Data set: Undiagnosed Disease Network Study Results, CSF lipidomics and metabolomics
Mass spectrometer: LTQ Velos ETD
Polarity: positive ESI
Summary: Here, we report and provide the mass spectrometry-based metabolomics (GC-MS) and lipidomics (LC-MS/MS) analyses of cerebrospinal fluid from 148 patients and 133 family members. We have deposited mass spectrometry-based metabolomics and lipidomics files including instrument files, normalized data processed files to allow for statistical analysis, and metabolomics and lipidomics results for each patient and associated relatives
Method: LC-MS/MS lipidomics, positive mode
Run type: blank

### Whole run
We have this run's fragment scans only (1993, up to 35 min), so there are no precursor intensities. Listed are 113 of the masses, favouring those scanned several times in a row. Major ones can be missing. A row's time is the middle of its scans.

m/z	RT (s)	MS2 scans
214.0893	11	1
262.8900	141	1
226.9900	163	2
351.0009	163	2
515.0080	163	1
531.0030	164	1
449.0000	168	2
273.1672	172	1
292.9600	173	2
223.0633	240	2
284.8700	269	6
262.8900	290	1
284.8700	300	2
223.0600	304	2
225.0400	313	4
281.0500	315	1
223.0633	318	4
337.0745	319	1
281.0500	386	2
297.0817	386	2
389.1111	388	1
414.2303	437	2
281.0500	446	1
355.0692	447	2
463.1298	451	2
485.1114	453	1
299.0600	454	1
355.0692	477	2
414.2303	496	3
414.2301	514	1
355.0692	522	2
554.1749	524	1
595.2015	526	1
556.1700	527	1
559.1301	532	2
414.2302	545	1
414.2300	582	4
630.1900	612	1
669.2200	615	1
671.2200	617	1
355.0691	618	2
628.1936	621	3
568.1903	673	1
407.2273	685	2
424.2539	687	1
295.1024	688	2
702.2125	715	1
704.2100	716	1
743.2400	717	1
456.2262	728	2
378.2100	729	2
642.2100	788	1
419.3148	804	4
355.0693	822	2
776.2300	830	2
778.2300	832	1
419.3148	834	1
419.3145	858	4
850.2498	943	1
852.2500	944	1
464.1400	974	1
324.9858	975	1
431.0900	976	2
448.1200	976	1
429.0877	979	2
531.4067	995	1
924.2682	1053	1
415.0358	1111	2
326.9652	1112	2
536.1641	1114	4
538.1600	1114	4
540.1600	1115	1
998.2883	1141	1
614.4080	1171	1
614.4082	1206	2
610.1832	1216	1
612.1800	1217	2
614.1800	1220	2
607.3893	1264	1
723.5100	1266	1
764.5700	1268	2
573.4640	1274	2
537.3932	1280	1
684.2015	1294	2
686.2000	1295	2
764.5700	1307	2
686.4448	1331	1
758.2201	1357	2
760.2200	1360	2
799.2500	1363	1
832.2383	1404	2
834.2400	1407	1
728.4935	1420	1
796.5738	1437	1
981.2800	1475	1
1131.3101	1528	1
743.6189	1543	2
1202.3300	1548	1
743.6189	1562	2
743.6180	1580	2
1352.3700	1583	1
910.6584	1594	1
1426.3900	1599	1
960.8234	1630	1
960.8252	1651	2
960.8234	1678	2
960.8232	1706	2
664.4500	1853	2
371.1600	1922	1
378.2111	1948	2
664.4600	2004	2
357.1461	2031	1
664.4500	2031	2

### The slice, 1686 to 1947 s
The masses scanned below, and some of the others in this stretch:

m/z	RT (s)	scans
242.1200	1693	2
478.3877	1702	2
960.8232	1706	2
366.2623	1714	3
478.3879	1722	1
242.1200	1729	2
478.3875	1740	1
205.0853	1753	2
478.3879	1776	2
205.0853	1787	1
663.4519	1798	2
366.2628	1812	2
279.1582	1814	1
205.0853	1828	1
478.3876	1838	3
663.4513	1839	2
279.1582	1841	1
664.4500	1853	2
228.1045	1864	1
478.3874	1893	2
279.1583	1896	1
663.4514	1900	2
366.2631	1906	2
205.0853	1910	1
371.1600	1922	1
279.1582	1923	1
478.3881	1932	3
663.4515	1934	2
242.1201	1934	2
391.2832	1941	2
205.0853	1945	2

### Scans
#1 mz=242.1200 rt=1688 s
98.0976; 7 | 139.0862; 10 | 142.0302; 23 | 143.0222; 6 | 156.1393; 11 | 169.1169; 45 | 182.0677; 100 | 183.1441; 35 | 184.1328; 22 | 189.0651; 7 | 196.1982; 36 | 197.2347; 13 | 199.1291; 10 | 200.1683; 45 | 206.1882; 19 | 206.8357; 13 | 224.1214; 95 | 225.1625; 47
By mass alone: 156.1393 C9H18NO+.

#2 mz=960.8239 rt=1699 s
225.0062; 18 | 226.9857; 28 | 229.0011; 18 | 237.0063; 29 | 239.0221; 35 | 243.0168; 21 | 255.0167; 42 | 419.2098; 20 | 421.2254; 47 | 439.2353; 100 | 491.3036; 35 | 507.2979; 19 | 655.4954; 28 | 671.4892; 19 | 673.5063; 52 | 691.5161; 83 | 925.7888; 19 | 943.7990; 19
Mass differences fit NH3 to 943.7990, H2O + NH3 to 925.7888.

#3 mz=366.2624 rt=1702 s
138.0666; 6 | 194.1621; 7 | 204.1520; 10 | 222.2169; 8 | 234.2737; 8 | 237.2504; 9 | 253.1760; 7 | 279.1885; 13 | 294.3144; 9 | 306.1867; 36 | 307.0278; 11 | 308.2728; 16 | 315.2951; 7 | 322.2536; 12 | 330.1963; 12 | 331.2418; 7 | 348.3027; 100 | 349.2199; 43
Best ion formula, uncertain: C21H36NO4+. A better scan would help confirm this. Much of the strong signal is not assigned to this ion.

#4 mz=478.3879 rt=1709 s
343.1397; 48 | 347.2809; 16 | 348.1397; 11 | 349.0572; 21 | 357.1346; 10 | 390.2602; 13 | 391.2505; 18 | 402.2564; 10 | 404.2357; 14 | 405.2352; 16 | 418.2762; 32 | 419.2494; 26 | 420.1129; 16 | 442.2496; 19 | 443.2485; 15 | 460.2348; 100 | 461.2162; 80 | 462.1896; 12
Best ion formula, uncertain: C29H52NO4+. A better scan would help confirm this. Much of the strong signal is not assigned to this ion.

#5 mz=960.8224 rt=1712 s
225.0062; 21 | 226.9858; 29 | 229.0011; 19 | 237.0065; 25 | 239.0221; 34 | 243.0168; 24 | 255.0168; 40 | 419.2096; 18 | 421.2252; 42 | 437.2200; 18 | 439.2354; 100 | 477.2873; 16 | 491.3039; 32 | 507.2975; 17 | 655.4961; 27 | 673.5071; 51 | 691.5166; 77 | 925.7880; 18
Mass differences fit H2O + NH3 to 925.7880.

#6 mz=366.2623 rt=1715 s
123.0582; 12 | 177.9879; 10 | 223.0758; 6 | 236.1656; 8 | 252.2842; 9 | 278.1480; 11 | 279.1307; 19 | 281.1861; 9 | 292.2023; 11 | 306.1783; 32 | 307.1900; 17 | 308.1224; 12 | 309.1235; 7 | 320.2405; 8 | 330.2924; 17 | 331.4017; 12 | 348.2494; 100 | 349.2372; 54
Mass differences fit NH3 to 349.2372, C3H9N to 307.1900.

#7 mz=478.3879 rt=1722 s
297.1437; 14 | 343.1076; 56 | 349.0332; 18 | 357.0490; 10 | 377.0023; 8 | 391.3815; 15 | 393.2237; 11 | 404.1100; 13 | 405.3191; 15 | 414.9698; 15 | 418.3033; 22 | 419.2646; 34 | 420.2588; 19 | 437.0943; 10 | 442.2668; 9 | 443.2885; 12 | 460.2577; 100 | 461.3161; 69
Best ion formula, uncertain: C29H52NO4+. A better scan would help confirm this. Much of the strong signal is not assigned to this ion.

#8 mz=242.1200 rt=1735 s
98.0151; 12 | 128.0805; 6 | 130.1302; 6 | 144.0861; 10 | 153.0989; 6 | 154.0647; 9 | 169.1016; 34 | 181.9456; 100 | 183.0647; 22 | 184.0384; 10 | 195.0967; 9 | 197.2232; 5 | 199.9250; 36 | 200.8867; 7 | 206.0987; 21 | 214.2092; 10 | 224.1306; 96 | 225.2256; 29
Mass differences fit 2 H2O to 206.0987.

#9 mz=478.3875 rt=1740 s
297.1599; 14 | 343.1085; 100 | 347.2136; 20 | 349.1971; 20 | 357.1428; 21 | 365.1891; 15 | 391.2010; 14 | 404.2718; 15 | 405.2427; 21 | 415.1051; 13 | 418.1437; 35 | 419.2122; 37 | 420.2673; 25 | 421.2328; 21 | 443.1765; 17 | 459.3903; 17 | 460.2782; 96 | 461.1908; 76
Best ion formula, uncertain: C29H52NO4+. A better scan would help confirm this. Much of the strong signal is not assigned to this ion.

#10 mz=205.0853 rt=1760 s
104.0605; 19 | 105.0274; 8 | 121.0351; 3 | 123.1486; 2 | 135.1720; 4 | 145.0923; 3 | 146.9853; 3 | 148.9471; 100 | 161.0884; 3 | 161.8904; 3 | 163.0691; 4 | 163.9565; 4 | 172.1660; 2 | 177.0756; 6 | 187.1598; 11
Best ion formula, uncertain: C12H13O3+. A better scan would help confirm this. Much of the strong signal is not assigned to this ion.

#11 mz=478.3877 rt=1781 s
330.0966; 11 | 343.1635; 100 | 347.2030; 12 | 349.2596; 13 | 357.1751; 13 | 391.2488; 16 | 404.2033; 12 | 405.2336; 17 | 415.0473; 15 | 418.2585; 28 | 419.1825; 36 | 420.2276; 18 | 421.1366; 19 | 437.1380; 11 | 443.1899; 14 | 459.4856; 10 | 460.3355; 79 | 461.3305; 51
Best ion formula, uncertain: C29H52NO4+. A better scan would help confirm this. Much of the strong signal is not assigned to this ion.

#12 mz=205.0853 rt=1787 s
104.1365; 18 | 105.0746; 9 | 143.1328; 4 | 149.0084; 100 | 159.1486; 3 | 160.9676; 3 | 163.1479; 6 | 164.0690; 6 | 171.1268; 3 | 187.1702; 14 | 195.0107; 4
Best ion formula, uncertain: C12H13O3+. A better scan would help confirm this. Much of the strong signal is not assigned to this ion.

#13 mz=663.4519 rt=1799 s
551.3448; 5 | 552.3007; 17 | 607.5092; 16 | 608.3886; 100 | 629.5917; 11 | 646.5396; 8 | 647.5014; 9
The ion is C42H64O4P+. A better scan would help confirm this. Much of the strong signal is not assigned to this ion.

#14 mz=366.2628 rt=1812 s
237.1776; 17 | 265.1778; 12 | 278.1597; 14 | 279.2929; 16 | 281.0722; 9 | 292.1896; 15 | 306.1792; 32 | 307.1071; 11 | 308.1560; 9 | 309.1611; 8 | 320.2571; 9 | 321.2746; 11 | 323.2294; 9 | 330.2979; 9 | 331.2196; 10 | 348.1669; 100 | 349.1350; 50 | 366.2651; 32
Best ion formula, uncertain: C21H36NO4+. A better scan would help confirm this. Much of the strong signal is not assigned to this ion.

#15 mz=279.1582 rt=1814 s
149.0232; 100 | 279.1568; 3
Best ion formula, uncertain: C16H23O4+. Class: Benzene and substituted derivatives.
Peak assignments: 279.1568 C16H23O4+ (precursor); 149.0232 C8H5O3+
Chance of each structure for C16H22O4 [M+H]+: Octyl hydrogen phthalate, CCCCCCCCOC(=O)c1ccccc1C(=O)O 0.15; Dibutyl phthalate, CCCCOC(=O)c1ccccc1C(=O)OCCCC 0.05; Diisobutyl phthalate, CC(C)COC(=O)c1ccccc1C(=O)OCC(C)C 0.05; not listed 0.75

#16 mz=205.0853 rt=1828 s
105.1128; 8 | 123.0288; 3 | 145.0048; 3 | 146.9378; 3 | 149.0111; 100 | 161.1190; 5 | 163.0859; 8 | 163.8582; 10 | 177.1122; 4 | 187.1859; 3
Best ion formula, uncertain: C12H13O3+. A better scan would help confirm this. Much of the strong signal is not assigned to this ion.

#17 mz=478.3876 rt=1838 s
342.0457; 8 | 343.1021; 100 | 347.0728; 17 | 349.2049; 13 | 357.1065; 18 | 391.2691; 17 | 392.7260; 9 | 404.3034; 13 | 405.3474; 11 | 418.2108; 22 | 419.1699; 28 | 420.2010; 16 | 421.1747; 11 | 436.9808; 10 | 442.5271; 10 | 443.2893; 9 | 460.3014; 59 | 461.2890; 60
Best ion formula, uncertain: C29H52NO4+. A better scan would help confirm this. Much of the strong signal is not assigned to this ion.

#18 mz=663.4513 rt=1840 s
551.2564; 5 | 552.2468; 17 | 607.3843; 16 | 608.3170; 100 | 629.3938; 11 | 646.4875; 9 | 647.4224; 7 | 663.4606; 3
The ion is C42H64O4P+. A better scan would help confirm this. Much of the strong signal is not assigned to this ion.

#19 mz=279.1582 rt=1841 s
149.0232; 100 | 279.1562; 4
C16H23O4+; most likely C16H22O4 as [M+H]+. No structure assigned. Class: Benzene and substituted derivatives.
Peak assignments: 149.0232 C8H5O3+
Chance of each structure for C16H22O4 [M+H]+: Diisobutyl phthalate, CC(C)COC(=O)c1ccccc1C(=O)OCC(C)C 0.19; Dibutyl phthalate, CCCCOC(=O)c1ccccc1C(=O)OCCCC 0.05; Octyl hydrogen phthalate, CCCCCCCCOC(=O)c1ccccc1C(=O)O 0.05; not listed 0.71

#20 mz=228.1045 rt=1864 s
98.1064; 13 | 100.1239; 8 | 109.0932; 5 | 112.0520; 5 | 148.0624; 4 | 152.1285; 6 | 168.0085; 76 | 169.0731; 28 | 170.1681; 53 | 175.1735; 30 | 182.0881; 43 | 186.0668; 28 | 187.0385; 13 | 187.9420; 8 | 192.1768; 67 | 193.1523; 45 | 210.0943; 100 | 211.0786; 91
Mass differences fit NH3 to 211.0786, H2O to 210.0943.

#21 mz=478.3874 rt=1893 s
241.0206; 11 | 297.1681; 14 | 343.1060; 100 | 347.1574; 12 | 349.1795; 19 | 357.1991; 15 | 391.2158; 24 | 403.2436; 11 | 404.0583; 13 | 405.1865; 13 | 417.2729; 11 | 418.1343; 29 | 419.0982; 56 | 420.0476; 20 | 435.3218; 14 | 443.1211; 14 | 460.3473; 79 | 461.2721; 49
Best ion formula, uncertain: C29H52NO4+. A better scan would help confirm this. Much of the strong signal is not assigned to this ion.

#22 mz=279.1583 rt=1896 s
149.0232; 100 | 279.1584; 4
C16H23O4+; most likely C16H22O4 as [M+H]+. No structure assigned. Class: Benzene and substituted derivatives.
Peak assignments: 279.1584 C16H23O4+ (precursor); 149.0232 C8H5O3+
Chance of each structure for C16H22O4 [M+H]+: Diisobutyl phthalate, CC(C)COC(=O)c1ccccc1C(=O)OCC(C)C 0.26; Dibutyl phthalate, CCCCOC(=O)c1ccccc1C(=O)OCCCC 0.05; Octyl hydrogen phthalate, CCCCCCCCOC(=O)c1ccccc1C(=O)O 0.04; not listed 0.65

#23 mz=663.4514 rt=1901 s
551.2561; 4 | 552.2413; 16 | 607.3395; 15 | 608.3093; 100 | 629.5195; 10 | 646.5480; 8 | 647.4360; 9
The ion is C42H64O4P+. A better scan would help confirm this. Much of the strong signal is not assigned to this ion.

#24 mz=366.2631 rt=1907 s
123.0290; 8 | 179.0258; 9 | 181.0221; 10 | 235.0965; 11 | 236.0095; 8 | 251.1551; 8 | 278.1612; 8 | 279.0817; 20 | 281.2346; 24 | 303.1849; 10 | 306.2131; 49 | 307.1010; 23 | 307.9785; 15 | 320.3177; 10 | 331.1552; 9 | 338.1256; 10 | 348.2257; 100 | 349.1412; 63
Best ion formula, uncertain: C21H36NO4+. A better scan would help confirm this. Much of the strong signal is not assigned to this ion.

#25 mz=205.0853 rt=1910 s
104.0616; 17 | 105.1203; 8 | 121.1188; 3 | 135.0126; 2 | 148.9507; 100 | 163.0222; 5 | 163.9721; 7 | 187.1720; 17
Best ion formula, uncertain: C12H13O3+. A better scan would help confirm this. Much of the strong signal is not assigned to this ion.

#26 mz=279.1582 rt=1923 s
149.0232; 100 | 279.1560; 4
Best ion formula, uncertain: C16H23O4+. Class: Benzene and substituted derivatives.
Peak assignments: 149.0232 C8H5O3+
Chance of each structure for C16H22O4 [M+H]+: Octyl hydrogen phthalate, CCCCCCCCOC(=O)c1ccccc1C(=O)O 0.25; Diisobutyl phthalate, CC(C)COC(=O)c1ccccc1C(=O)OCC(C)C 0.03; Dibutyl phthalate, CCCCOC(=O)c1ccccc1C(=O)OCCCC 0.03; not listed 0.69

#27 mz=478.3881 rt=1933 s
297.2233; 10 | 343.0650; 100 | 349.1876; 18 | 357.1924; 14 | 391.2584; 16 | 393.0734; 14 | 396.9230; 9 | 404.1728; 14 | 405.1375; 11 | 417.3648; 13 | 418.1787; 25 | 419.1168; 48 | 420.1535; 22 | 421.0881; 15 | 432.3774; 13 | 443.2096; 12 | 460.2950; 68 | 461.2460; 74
Best ion formula, uncertain: C29H52NO4+. A better scan would help confirm this. Much of the strong signal is not assigned to this ion.

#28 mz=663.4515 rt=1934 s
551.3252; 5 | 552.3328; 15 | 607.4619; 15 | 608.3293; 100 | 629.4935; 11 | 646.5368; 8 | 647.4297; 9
The ion is C42H64O4P+. A better scan would help confirm this. Much of the strong signal is not assigned to this ion.

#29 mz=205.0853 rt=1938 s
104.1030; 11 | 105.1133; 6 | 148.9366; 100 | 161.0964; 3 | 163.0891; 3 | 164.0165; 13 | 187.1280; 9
Best ion formula, uncertain: C12H13O3+. A better scan would help confirm this. Much of the strong signal is not assigned to this ion.

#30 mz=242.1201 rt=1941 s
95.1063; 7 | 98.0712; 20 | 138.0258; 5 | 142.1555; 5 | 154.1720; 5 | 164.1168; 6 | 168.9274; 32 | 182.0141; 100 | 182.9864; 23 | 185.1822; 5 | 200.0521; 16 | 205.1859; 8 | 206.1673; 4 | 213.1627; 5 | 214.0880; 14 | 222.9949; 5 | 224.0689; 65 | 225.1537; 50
Best ion formula, uncertain: C12H20NO2S+. A better scan would help confirm this. Much of the strong signal is not assigned to this ion.

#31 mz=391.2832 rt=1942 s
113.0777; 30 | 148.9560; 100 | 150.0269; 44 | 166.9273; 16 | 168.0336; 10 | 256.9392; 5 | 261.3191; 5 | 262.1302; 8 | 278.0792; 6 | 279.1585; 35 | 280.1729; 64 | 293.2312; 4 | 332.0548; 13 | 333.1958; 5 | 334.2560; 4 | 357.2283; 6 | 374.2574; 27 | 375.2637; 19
Best ion formula, uncertain: C24H39O4+. Much of the strong signal is not assigned to this ion.

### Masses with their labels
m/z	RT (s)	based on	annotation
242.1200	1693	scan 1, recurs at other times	unknown (perhaps background, or a peak's tail)
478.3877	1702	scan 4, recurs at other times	tentatively C29H52NO4+ (the spectrum may be mixed) (perhaps background, or a peak's tail)
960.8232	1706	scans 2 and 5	unknown
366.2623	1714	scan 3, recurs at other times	tentatively C21H36NO4+ (the spectrum may be mixed) (perhaps background, or a peak's tail)
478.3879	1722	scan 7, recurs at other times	tentatively C29H52NO4+ (the spectrum may be mixed) (perhaps background, or a peak's tail)
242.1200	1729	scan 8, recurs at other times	unknown (perhaps background, or a peak's tail)
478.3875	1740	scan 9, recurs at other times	tentatively C29H52NO4+ (the spectrum may be mixed) (perhaps background, or a peak's tail)
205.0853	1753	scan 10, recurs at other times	tentatively C12H13O3+ (the spectrum may be mixed) (perhaps background, or a peak's tail)
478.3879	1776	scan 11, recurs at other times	tentatively C29H52NO4+ (the spectrum may be mixed) (perhaps background, or a peak's tail)
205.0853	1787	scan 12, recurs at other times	tentatively C12H13O3+ (the spectrum may be mixed) (perhaps background, or a peak's tail)
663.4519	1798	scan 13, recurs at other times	probably C42H64O4P+ (the spectrum may be mixed) (perhaps background, or a peak's tail)
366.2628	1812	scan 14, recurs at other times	tentatively C21H36NO4+ (the spectrum may be mixed) (perhaps background, or a peak's tail)
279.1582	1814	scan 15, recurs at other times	tentatively C16H23O4+ (perhaps background, or a peak's tail)
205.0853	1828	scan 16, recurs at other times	tentatively C12H13O3+ (the spectrum may be mixed) (perhaps background, or a peak's tail)
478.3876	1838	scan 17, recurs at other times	tentatively C29H52NO4+ (the spectrum may be mixed) (perhaps background, or a peak's tail)
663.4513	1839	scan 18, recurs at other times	probably C42H64O4P+ (the spectrum may be mixed) (perhaps background, or a peak's tail)
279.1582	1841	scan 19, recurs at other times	probably C16H22O4 [M+H]+ (perhaps background, or a peak's tail)
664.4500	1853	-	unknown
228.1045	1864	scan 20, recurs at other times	unknown (perhaps background, or a peak's tail)
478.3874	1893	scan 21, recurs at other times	tentatively C29H52NO4+ (the spectrum may be mixed) (perhaps background, or a peak's tail)
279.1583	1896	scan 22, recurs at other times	probably C16H22O4 [M+H]+ (perhaps background, or a peak's tail)
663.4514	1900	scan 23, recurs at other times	probably C42H64O4P+ (the spectrum may be mixed) (perhaps background, or a peak's tail)
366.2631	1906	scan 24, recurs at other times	tentatively C21H36NO4+ (the spectrum may be mixed) (perhaps background, or a peak's tail)
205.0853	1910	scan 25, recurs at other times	tentatively C12H13O3+ (the spectrum may be mixed) (perhaps background, or a peak's tail)
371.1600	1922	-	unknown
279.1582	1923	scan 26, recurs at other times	tentatively C16H23O4+ (perhaps background, or a peak's tail)
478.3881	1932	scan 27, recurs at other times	tentatively C29H52NO4+ (the spectrum may be mixed) (perhaps background, or a peak's tail)
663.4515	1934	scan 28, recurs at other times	probably C42H64O4P+ (the spectrum may be mixed) (perhaps background, or a peak's tail)
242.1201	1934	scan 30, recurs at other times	tentatively C12H20NO2S+ (the spectrum may be mixed) (perhaps background, or a peak's tail)
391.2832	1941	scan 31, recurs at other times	tentatively C24H39O4+ (the spectrum may be mixed) (perhaps background, or a peak's tail)
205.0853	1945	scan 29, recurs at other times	tentatively C12H13O3+ (the spectrum may be mixed) (perhaps background, or a peak's tail)